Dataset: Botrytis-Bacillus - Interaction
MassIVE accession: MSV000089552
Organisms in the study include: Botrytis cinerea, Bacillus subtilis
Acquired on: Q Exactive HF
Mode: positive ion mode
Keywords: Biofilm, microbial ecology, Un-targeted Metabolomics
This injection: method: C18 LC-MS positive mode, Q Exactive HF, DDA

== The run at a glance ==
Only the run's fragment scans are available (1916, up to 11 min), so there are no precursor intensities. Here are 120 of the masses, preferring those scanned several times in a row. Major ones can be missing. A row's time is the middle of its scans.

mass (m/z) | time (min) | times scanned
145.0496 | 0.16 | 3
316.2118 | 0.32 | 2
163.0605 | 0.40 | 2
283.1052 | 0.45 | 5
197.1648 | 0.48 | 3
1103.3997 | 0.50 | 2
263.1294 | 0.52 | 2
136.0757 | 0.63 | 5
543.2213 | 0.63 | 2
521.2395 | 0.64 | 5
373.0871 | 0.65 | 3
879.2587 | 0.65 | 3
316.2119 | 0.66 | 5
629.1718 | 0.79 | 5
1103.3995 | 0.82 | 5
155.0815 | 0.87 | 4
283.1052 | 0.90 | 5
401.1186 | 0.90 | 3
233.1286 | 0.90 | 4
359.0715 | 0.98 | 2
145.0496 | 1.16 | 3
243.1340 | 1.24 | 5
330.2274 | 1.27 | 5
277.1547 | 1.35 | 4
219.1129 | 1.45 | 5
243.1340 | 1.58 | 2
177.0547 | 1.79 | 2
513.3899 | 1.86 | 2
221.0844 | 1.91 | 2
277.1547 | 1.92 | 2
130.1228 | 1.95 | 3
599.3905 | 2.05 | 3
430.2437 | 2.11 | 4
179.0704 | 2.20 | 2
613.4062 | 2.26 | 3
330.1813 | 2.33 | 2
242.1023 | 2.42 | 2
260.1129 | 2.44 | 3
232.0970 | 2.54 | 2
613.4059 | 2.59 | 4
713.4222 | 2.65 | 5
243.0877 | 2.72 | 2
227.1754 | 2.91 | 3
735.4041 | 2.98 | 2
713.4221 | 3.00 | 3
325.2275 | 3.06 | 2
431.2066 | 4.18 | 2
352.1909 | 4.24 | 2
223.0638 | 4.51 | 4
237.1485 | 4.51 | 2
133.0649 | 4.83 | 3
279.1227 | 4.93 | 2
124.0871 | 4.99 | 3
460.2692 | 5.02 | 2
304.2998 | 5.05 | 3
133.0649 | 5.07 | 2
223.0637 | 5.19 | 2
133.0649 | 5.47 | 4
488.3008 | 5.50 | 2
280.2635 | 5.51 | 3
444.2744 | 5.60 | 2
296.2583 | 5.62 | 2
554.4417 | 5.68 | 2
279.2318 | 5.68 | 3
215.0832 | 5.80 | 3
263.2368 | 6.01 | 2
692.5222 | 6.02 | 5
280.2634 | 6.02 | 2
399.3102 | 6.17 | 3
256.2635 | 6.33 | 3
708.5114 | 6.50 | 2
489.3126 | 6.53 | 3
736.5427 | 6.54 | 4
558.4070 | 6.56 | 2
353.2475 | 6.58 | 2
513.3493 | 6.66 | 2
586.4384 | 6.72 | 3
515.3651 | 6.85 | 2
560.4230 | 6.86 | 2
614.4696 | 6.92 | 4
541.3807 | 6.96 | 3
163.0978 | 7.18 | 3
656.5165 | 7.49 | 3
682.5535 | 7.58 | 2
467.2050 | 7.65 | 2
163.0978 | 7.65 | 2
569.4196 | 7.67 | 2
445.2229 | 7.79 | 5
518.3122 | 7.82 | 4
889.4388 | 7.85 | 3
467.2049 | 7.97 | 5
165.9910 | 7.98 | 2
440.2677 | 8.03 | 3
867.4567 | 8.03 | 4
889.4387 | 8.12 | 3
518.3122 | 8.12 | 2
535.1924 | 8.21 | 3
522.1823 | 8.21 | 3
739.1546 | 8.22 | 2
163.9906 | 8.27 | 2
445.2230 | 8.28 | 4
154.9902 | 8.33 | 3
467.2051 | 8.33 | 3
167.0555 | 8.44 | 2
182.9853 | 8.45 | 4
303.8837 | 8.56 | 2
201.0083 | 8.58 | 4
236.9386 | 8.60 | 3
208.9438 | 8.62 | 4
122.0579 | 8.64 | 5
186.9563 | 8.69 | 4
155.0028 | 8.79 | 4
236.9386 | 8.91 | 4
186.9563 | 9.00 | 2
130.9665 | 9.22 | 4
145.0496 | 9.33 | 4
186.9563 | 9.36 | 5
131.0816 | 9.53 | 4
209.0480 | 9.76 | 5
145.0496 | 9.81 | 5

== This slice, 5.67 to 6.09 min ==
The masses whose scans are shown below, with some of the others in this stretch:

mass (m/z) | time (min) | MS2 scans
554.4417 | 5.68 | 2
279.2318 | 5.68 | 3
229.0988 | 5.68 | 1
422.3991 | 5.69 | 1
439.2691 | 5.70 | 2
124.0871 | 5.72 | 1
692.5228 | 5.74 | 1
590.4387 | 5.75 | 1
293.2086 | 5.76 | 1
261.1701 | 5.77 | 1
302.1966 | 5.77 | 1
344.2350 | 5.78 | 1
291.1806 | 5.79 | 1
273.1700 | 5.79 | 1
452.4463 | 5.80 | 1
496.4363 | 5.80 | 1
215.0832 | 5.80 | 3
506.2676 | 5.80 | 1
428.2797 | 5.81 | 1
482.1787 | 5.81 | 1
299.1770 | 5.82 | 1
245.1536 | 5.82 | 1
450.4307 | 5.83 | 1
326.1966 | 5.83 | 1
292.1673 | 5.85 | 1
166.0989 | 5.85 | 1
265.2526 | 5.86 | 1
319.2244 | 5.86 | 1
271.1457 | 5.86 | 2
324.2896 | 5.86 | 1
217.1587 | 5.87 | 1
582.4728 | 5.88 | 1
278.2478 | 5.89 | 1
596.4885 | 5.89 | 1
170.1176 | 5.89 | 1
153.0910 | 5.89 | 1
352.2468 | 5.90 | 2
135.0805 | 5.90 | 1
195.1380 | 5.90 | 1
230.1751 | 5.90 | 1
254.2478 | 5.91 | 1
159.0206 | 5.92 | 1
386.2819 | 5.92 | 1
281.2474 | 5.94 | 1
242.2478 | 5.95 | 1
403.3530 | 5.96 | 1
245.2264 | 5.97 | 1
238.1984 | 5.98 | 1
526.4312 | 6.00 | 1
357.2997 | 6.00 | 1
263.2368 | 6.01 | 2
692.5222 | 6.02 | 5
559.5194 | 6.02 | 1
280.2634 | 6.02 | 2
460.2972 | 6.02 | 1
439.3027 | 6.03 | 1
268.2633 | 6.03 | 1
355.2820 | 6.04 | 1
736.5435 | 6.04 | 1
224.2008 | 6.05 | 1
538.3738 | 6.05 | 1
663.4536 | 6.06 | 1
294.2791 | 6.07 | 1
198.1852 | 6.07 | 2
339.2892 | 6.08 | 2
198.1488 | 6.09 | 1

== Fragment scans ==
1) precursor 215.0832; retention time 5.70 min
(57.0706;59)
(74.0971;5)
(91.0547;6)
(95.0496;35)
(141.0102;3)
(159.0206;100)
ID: Best ion formula, uncertain: C10H16O3P+. May be an in-source fragment. Estimated probability 0.83.
Peak formulas, by exact mass: 159.0206 = C6H8O3P+ loss of C4H8; 91.0547 = C7H7+; 57.0706 = C4H9+

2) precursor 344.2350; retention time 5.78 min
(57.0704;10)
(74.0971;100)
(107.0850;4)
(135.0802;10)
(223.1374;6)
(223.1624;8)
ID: Fragments with one fitting formula: 74.0971 C4H12N+, 57.0704 C4H9+. No confident formula. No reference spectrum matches.

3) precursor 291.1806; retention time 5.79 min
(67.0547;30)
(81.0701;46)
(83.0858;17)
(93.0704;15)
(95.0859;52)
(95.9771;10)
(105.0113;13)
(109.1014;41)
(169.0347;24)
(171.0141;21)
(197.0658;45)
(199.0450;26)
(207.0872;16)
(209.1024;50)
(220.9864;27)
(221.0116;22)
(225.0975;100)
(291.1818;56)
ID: Fragments with one fitting formula: 109.1014 C8H13+, 95.0859 C7H11+, 83.0858 C6H11+, 81.0701 C6H9+, 67.0547 C5H7+. No confident formula. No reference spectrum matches.

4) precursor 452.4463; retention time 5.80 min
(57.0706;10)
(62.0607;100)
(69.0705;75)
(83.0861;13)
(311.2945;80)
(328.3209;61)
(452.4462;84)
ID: Tentatively 2-(2,2,6,6-tetramethylpiperidin-1-yl)ethyl octadecanoate, CCCCCCCCCCCCCCCCCC(=O)OCCN1C(C)(C)CCCC1(C)C or a related isomer (C29H57NO2, [M+H]+). Estimated probability 0.56. Likely class: Fatty Acyls.
Peak formulas, by exact mass: 452.4462 = C29H58NO2+ precursor; 328.3209 = C20H42NO2+; 311.2945 = C20H39O2+; 83.0861 = C6H11+; 69.0705 = C5H9+; 62.0607 = C2H8NO+; 57.0706 = C4H9+

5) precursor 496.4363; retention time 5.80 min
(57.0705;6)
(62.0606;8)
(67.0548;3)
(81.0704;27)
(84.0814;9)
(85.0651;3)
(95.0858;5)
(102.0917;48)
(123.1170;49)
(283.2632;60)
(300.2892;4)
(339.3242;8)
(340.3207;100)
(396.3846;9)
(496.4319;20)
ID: Best ion formula, uncertain: C30H58NO4+. Estimated probability 0.89.
Peak formulas, by exact mass: 496.4319 = C30H58NO4+ precursor; 396.3846 = C25H50NO2+; 340.3207 = C21H42NO2+; 283.2632 = C18H35O2+; 123.1170 = C9H15+; 102.0917 = C5H12NO+; 95.0858 = C7H11+; 84.0814 = C5H10N+; 81.0704 = C6H9+; 62.0606 = C2H8NO+; 57.0705 = C4H9+

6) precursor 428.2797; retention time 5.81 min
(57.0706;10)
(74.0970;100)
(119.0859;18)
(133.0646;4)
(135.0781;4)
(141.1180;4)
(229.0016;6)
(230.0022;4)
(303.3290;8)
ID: Tentative formulas, best first: C26H38NO4+ 0.77. Top candidate: [M+H]+ of C26H37NO4. Assuming C26H38NO4+: peaks explained: 133.0646 C9H9O+, 119.0859 C9H11+, 74.0970 C4H12N+, 57.0706 C4H9+. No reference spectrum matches.

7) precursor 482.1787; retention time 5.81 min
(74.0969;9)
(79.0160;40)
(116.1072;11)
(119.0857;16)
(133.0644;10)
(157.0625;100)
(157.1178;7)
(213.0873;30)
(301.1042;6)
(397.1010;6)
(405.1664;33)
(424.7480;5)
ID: Fragments with one fitting formula: 119.0857 C9H11+, 116.1072 C6H14NO+, 74.0969 C4H12N+. No confident formula. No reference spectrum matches.

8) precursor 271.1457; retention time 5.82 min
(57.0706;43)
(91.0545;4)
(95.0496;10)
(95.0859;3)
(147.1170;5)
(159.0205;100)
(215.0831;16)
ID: C14H24O3P+; most likely C14H23O3P as [M+H]+. No structure assigned. Estimated probability 0.86.
Possible structures for C14H23O3P [M+H]+ (probability): 0.36 (2,4-ditert-butylphenyl) dihydrogen phosphite, CC(C)(C)c1ccc(OP(O)O)c(C(C)(C)C)c1; 0.64 none of these
Peak formulas, by exact mass: 215.0831 = C10H16O3P+ loss of C4H8; 159.0205 = C6H8O3P+; 147.1170 = C11H15+; 57.0706 = C4H9+

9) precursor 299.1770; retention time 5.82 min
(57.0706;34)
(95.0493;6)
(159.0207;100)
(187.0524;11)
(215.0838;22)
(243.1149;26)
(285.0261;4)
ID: Best ion formula, uncertain: C18H28KO+. This ion alone may not settle the call. Estimated probability 0.90.
Peak formulas, by exact mass: 243.1149 = C14H20KO+ loss of C4H8; 215.0838 = C12H16KO+ loss of C6H12; 187.0524 = C10H12KO+; 159.0207 = C8H8KO+; 95.0493 = C6H7O+; 57.0706 = C4H9+

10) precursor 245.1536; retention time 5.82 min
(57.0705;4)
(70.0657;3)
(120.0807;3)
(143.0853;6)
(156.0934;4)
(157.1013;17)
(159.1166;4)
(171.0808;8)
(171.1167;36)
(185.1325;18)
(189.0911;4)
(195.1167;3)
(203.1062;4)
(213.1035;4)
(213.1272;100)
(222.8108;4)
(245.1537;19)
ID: The ion is C16H21O2+. Estimated probability 0.99.
Peak formulas, by exact mass: 245.1537 = C16H21O2+ precursor; 213.1272 = C15H17O+ loss of CH4O; 203.1062 = C13H15O2+ loss of C3H6; 189.0911 = C12H13O2+ loss of C4H8; 185.1325 = C14H17+ loss of C2H4O2; 171.1167 = C13H15+ loss of C3H6O2; 171.0808 = C12H11O+ loss of C4H10O; 159.1166 = C12H15+ loss of C4H6O2; 157.1013 = C12H13+ loss of C4H8O2; 143.0853 = C11H11+

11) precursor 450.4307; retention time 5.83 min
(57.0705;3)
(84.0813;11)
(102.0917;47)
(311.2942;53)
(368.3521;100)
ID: The ion is C29H56NO2+. Estimated probability 0.97.
Peak formulas, by exact mass: 368.3521 = C23H46NO2+ loss of C6H10; 311.2942 = C20H39O2+; 102.0917 = C5H12NO+; 84.0813 = C5H10N+

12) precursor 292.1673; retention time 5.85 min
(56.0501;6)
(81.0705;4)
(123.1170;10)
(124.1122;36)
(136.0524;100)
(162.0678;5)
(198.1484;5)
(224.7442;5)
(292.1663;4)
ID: Fragments with one fitting formula: 124.1122 C8H14N+, 123.1170 C9H15+. Tentative formulas, best first: C13H27NO4P+ 0.16. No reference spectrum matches.

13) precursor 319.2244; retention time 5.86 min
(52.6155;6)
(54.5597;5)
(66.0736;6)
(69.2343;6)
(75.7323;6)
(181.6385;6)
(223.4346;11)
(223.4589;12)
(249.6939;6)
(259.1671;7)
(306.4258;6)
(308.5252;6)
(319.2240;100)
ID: The ion is C18H32NaO3+. This ion alone may not settle the call.

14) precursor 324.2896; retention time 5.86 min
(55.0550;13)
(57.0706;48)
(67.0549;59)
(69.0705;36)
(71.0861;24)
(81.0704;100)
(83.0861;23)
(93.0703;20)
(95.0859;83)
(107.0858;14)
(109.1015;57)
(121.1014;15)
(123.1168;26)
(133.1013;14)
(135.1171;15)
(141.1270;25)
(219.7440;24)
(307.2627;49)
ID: C20H38NO2+; most likely C20H34O2 as [M+NH4]+. No structure assigned. Estimated probability 0.85.
Peak formulas, by exact mass: 141.1270 = C9H17O+; 135.1171 = C10H15+; 133.1013 = C10H13+; 123.1168 = C9H15+; 121.1014 = C9H13+; 109.1015 = C8H13+; 107.0858 = C8H11+; 95.0859 = C7H11+; 93.0703 = C7H9+; 83.0861 = C6H11+; 81.0704 = C6H9+; 71.0861 = C5H11+; 69.0705 = C5H9+; 67.0549 = C5H7+; 57.0706 = C4H9+; 55.0550 = C4H7+

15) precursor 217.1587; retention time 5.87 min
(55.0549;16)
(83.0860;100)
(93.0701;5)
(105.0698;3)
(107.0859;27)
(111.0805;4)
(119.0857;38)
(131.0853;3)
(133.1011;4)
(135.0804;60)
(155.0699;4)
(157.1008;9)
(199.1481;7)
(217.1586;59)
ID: C15H21O+; most likely C15H20O as [M+H]+. No structure assigned. Estimated probability 0.93.
Peak formulas, by exact mass: 217.1586 = C15H21O+ precursor; 199.1481 = C15H19+ loss of H2O; 157.1008 = C12H13+ loss of C3H8O; 135.0804 = C9H11O+ loss of C6H10; 133.1011 = C10H13+ loss of C5H8O; 119.0857 = C9H11+ loss of C6H10O; 107.0859 = C8H11+; 93.0701 = C7H9+; 83.0860 = C6H11+; 55.0549 = C4H7+

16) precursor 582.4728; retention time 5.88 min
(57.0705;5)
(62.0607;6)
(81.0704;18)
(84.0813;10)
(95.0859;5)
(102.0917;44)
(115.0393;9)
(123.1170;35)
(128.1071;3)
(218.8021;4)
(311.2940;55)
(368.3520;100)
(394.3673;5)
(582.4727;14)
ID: The ion is C34H64NO6+. Estimated probability 0.93.
Peak formulas, by exact mass: 582.4727 = C34H64NO6+ precursor; 368.3520 = C23H46NO2+; 123.1170 = C9H15+; 115.0393 = C5H7O3+; 102.0917 = C5H12NO+; 95.0859 = C7H11+; 84.0813 = C5H10N+; 81.0704 = C6H9+; 62.0607 = C2H8NO+; 57.0705 = C4H9+

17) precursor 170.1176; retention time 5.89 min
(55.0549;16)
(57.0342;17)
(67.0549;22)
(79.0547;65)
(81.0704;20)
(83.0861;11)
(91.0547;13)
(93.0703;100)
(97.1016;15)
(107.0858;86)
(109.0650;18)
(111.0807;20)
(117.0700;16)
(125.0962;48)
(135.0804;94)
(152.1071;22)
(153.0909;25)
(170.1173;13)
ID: The ion is C9H16NO2+. Estimated probability 1.00.
Peak formulas, by exact mass: 170.1173 = C9H16NO2+ precursor; 153.0909 = C9H13O2+ loss of NH3; 152.1071 = C9H14NO+ loss of H2O; 135.0804 = C9H11O+ loss of H2O + NH3; 125.0962 = C8H13O+ loss of CH3NO; 117.0700 = C9H9+ loss of 2 H2O + NH3; 111.0807 = C7H11O+ loss of C2H5NO; 109.0650 = C7H9O+ loss of C2H7NO; 107.0858 = C8H11+ loss of CH5NO2; 97.1016 = C7H13+ loss of C2H3NO2; 93.0703 = C7H9+ loss of C2H7NO2; 91.0547 = C7H7+; 83.0861 = C6H11+ loss of C3H5NO2; 81.0704 = C6H9+ loss of C3H7NO2; 79.0547 = C6H7+ loss of C3H9NO2; 67.0549 = C5H7+; 57.0342 = C3H5O+; 55.0549 = C4H7+

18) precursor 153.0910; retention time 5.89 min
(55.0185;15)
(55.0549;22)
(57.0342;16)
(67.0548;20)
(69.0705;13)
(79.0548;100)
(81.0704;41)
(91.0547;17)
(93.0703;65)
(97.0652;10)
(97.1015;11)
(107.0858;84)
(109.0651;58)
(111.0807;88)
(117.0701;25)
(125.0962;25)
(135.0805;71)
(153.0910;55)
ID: The ion is C9H13O2+. Estimated probability 1.00.
Peak formulas, by exact mass: 153.0910 = C9H13O2+ precursor; 135.0805 = C9H11O+ loss of H2O; 125.0962 = C8H13O+ loss of CO; 117.0701 = C9H9+ loss of 2 H2O; 111.0807 = C7H11O+ loss of C2H2O; 109.0651 = C7H9O+ loss of C2H4O; 107.0858 = C8H11+ loss of CH2O2; 97.1015 = C7H13+ loss of C2O2; 97.0652 = C6H9O+ loss of C3H4O; 93.0703 = C7H9+ loss of C2H4O2; 91.0547 = C7H7+ loss of C2H6O2; 81.0704 = C6H9+ loss of C3H4O2; 79.0548 = C6H7+ loss of C3H6O2; 69.0705 = C5H9+ loss of C4H4O2; 67.0548 = C5H7+ loss of C4H6O2; 57.0342 = C3H5O+ loss of C6H8O; 55.0549 = C4H7+ loss of C5H6O2; 55.0185 = C3H3O+ loss of C6H10O

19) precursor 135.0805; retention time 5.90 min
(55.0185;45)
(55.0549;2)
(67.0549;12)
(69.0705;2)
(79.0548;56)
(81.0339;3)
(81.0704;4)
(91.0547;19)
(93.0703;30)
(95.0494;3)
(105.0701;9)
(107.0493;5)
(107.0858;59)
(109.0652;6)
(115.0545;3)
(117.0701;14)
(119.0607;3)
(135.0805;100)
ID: The ion is C9H11O+. Estimated probability 0.99.
Peak formulas, by exact mass: 135.0805 = C9H11O+ precursor; 117.0701 = C9H9+ loss of H2O; 109.0652 = C7H9O+ loss of C2H2; 107.0858 = C8H11+ loss of CO; 107.0493 = C7H7O+ loss of C2H4; 105.0701 = C8H9+ loss of CH2O; 95.0494 = C6H7O+ loss of C3H4; 93.0703 = C7H9+ loss of C2H2O; 91.0547 = C7H7+ loss of C2H4O; 81.0704 = C6H9+ loss of C3H2O; 81.0339 = C5H5O+ loss of C4H6; 79.0548 = C6H7+ loss of C3H4O; 67.0549 = C5H7+ loss of C4H4O; 55.0185 = C3H3O+ loss of C6H8

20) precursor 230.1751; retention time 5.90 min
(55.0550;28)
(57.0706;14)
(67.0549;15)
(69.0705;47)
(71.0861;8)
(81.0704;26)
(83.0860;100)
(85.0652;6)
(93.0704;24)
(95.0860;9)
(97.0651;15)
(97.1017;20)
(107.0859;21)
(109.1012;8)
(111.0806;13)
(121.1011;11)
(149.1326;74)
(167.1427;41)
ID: The ion is C12H24NO3+. Estimated probability 1.00.
Peak formulas, by exact mass: 167.1427 = C11H19O+ loss of CH5NO2; 149.1326 = C11H17+; 121.1011 = C9H13+; 111.0806 = C7H11O+; 109.1012 = C8H13+; 107.0859 = C8H11+; 97.1017 = C7H13+; 97.0651 = C6H9O+; 95.0860 = C7H11+; 93.0704 = C7H9+; 85.0652 = C5H9O+; 83.0860 = C6H11+; 81.0704 = C6H9+; 71.0861 = C5H11+; 69.0705 = C5H9+; 67.0549 = C5H7+; 57.0706 = C4H9+; 55.0550 = C4H7+

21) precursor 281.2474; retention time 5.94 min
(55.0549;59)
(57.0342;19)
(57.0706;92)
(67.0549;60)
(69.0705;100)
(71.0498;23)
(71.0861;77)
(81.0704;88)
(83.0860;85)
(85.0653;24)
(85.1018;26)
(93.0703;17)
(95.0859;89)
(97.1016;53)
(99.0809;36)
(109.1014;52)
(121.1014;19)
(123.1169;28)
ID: The ion is C18H33O2+. Estimated probability 1.00. Likely class: Fatty Acyls.
Peak formulas, by exact mass: 123.1169 = C9H15+; 121.1014 = C9H13+; 109.1014 = C8H13+; 99.0809 = C6H11O+; 97.1016 = C7H13+; 95.0859 = C7H11+; 93.0703 = C7H9+; 85.1018 = C6H13+; 85.0653 = C5H9O+; 83.0860 = C6H11+; 81.0704 = C6H9+; 71.0861 = C5H11+; 71.0498 = C4H7O+; 69.0705 = C5H9+; 67.0549 = C5H7+; 57.0706 = C4H9+; 57.0342 = C3H5O+; 55.0549 = C4H7+

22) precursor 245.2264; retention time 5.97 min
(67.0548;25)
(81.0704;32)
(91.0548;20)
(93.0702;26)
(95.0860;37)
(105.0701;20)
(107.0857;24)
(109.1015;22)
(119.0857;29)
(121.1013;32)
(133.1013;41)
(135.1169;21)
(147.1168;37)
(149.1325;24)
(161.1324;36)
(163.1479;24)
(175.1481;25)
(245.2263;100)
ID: The ion is C18H29+. Estimated probability 1.00.
Peak formulas, by exact mass: 245.2263 = C18H29+ precursor; 175.1481 = C13H19+ loss of C5H10; 163.1479 = C12H19+ loss of C6H10; 161.1324 = C12H17+ loss of C6H12; 149.1325 = C11H17+ loss of C7H12; 147.1168 = C11H15+ loss of C7H14; 135.1169 = C10H15+; 133.1013 = C10H13+; 121.1013 = C9H13+; 119.0857 = C9H11+; 109.1015 = C8H13+; 107.0857 = C8H11+; 105.0701 = C8H9+; 95.0860 = C7H11+; 93.0702 = C7H9+; 91.0548 = C7H7+; 81.0704 = C6H9+; 67.0548 = C5H7+

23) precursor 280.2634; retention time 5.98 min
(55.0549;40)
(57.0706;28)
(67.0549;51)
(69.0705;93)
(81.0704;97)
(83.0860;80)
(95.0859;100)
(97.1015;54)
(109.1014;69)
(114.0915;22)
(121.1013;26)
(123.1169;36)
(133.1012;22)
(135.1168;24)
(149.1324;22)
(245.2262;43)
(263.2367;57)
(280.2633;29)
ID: Tentatively the lipid FA 18:2 amide (C18H33NO, [M+H]+). Estimated probability 0.66.
Peak formulas, by exact mass: 280.2633 = C18H34NO+ precursor; 263.2367 = C18H31O+ loss of NH3; 245.2262 = C18H29+ loss of H2O + NH3; 149.1324 = C11H17+; 135.1168 = C10H15+; 133.1012 = C10H13+; 123.1169 = C9H15+; 121.1013 = C9H13+; 114.0915 = C6H12NO+; 109.1014 = C8H13+; 97.1015 = C7H13+; 95.0859 = C7H11+; 83.0860 = C6H11+; 81.0704 = C6H9+; 69.0705 = C5H9+; 67.0549 = C5H7+; 57.0706 = C4H9+; 55.0549 = C4H7+

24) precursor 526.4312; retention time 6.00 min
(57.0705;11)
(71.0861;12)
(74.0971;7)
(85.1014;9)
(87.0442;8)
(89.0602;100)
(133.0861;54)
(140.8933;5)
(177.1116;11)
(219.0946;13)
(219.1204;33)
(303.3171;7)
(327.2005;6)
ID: C27H60NO8+; most likely C27H56O8 as [M+NH4]+. No structure assigned. Estimated probability 0.93. Likely class: Organooxygen compounds.
Possible structures for C27H56O8 [M+NH4]+ (probability): 0.19 CCCCCCCCCCCCCOCCOCCOCCOCCOCCOCCOCCO; 0.10 CCCCCCCCCCCC(C)OCCOCCOCCOCCOCCOCCOCCO (in silico); 0.71 none of these
Peak formulas, by exact mass: 87.0442 = C4H7O2+; 85.1014 = C6H13+; 71.0861 = C5H11+; 57.0705 = C4H9+

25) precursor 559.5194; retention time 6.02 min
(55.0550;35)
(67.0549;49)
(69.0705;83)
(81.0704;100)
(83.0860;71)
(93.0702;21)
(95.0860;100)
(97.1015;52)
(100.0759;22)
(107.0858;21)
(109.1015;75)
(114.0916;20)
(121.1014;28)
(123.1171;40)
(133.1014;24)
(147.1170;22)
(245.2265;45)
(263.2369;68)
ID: Appears at about the same time as scan 23, and the two masses fit one molecule, C18H33NO, as [M+H]+ there and [2M+H]+ here. So this ion is probably C36H67N2O2+.
Peak formulas, by exact mass: 263.2369 = C18H31O+; 245.2265 = C18H29+; 147.1170 = C11H15+; 133.1014 = C10H13+; 123.1171 = C9H15+; 121.1014 = C9H13+; 114.0916 = C6H12NO+; 109.1015 = C8H13+; 107.0858 = C8H11+; 100.0759 = C5H10NO+; 97.1015 = C7H13+; 95.0860 = C7H11+; 93.0702 = C7H9+; 83.0860 = C6H11+; 81.0704 = C6H9+; 69.0705 = C5H9+; 67.0549 = C5H7+; 55.0550 = C4H7+

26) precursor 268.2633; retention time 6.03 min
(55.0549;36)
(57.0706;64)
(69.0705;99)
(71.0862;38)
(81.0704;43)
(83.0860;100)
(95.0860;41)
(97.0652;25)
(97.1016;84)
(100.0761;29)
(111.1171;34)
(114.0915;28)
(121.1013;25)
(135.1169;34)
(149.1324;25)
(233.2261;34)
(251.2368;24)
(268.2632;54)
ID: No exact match. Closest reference: FA 18:1 amide ([M+H]+ 282.2791), shifted by -14.0157 (-CH2). Likely C17H33NO, observed as [M+H]+. Reads as one CH2 fewer (demethylated form or lower homolog).
Peak formulas, by exact mass: 268.2632 = C17H34NO+ precursor; 251.2368 = C17H31O+ loss of NH3; 233.2261 = C17H29+ loss of H2O + NH3; 135.1169 = C10H15+; 121.1013 = C9H13+; 114.0915 = C6H12NO+; 111.1171 = C8H15+; 100.0761 = C5H10NO+; 97.1016 = C7H13+; 97.0652 = C6H9O+; 95.0860 = C7H11+; 83.0860 = C6H11+; 81.0704 = C6H9+; 71.0862 = C5H11+; 69.0705 = C5H9+; 57.0706 = C4H9+; 55.0549 = C4H7+

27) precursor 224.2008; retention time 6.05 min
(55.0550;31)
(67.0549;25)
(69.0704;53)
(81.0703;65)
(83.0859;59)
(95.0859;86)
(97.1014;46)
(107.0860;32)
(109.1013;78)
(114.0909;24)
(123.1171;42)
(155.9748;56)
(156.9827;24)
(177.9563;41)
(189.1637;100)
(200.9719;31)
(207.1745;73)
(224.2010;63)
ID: The ion is C14H26NO+. Estimated probability 0.98.
Peak formulas, by exact mass: 224.2010 = C14H26NO+ precursor; 207.1745 = C14H23O+ loss of NH3; 189.1637 = C14H21+ loss of H2O + NH3; 123.1171 = C9H15+; 114.0909 = C6H12NO+; 109.1013 = C8H13+; 107.0860 = C8H11+; 97.1014 = C7H13+; 95.0859 = C7H11+; 83.0859 = C6H11+; 81.0703 = C6H9+; 69.0704 = C5H9+; 67.0549 = C5H7+; 55.0550 = C4H7+

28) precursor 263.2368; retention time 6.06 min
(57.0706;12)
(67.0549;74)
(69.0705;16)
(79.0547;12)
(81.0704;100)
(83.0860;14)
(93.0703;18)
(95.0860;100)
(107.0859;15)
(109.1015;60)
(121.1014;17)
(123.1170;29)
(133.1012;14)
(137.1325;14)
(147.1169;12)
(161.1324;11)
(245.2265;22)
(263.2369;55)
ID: Elutes with scan 23, and together they fit one molecule, C18H33NO, as [M+H]+ there and [M+H-NH3]+ here. That would make the ion C18H31O+.
Peak formulas, by exact mass: 263.2369 = C18H31O+ precursor; 245.2265 = C18H29+ loss of H2O; 161.1324 = C12H17+; 147.1169 = C11H15+; 137.1325 = C10H17+; 133.1012 = C10H13+; 123.1170 = C9H15+; 121.1014 = C9H13+; 109.1015 = C8H13+; 107.0859 = C8H11+; 95.0860 = C7H11+; 93.0703 = C7H9+; 83.0860 = C6H11+; 81.0704 = C6H9+; 79.0547 = C6H7+; 69.0705 = C5H9+; 67.0549 = C5H7+; 57.0706 = C4H9+

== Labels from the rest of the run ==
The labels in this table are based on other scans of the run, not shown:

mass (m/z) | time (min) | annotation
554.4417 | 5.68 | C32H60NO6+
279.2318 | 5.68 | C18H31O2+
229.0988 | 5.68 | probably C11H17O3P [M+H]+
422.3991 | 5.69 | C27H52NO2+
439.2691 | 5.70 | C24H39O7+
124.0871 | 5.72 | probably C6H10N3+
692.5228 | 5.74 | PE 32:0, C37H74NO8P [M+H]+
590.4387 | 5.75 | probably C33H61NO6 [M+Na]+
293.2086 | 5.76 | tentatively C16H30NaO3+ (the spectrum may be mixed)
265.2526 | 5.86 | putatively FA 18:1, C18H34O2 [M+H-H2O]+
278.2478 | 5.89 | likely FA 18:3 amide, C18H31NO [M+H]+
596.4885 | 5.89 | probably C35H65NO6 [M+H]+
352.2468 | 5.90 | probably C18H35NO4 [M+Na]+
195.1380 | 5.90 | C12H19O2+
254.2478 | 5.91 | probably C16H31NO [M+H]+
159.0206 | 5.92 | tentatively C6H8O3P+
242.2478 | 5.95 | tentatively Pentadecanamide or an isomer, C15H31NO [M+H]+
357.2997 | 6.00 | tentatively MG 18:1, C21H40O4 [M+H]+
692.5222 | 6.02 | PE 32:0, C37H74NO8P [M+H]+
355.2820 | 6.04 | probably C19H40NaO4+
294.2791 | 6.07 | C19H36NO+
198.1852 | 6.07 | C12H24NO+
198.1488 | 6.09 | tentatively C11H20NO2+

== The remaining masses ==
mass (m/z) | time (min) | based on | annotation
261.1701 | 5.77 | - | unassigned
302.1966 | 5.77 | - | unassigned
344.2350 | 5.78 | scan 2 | unassigned
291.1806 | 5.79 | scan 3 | unassigned
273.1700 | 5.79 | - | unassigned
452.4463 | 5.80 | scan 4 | tentatively 2-(2,2,6,6-tetramethylpiperidin-1-yl)ethyl octadecanoate or an isomer, C29H57NO2 [M+H]+, usually a lab contaminant
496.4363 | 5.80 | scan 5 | tentatively C30H58NO4+
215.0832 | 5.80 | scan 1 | tentatively C10H16O3P+
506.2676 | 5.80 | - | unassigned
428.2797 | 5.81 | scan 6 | unassigned
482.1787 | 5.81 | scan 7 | unassigned
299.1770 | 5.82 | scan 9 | tentatively C18H28KO+
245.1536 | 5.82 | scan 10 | C16H21O2+
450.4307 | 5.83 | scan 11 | C29H56NO2+
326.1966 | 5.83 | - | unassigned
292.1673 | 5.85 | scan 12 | unassigned
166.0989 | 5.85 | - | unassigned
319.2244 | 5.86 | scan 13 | probably C18H32NaO3+
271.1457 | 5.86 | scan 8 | probably C14H23O3P [M+H]+
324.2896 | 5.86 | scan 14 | probably C20H34O2 [M+NH4]+
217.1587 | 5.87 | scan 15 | probably C15H20O [M+H]+
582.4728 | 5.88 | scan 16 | C34H64NO6+
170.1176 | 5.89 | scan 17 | C9H16NO2+
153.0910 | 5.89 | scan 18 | C9H13O2+
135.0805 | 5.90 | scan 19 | C9H11O+
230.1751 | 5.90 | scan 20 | C12H24NO3+
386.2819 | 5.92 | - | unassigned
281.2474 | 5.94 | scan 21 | C18H33O2+
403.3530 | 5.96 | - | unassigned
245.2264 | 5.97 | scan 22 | C18H29+
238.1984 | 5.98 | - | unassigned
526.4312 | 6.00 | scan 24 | probably C27H56O8 [M+NH4]+
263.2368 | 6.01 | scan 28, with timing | probably [M+H-NH3]+ of the molecule that gives 280.2634 (tentatively FA 18:2 amide)
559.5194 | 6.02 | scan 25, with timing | probably [2M+H]+ of the molecule that gives 280.2634 (tentatively FA 18:2 amide)
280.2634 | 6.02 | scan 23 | tentatively FA 18:2 amide, C18H33NO [M+H]+
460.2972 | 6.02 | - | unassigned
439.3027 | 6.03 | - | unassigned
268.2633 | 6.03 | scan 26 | probably C17H33NO [M+H]+
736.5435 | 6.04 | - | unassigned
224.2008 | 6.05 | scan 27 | C14H26NO+
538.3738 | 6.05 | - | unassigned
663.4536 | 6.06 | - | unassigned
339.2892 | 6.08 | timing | probably [M+H-H2O]+ of the molecule that gives 357.2997 (tentatively MG 18:1)

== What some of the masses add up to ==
- At 6.00 min, 2 masses probably come from one molecule, tentatively MG 18:1 (C21H40O4): 357.2997 [M+H]+ and 339.2892 [M+H-H2O]+.
- At 6.02 min, 3 masses probably come from one molecule, tentatively FA 18:2 amide (C18H33NO): 280.2634 [M+H]+, 559.5194 [2M+H]+ and 263.2368 [M+H-NH3]+.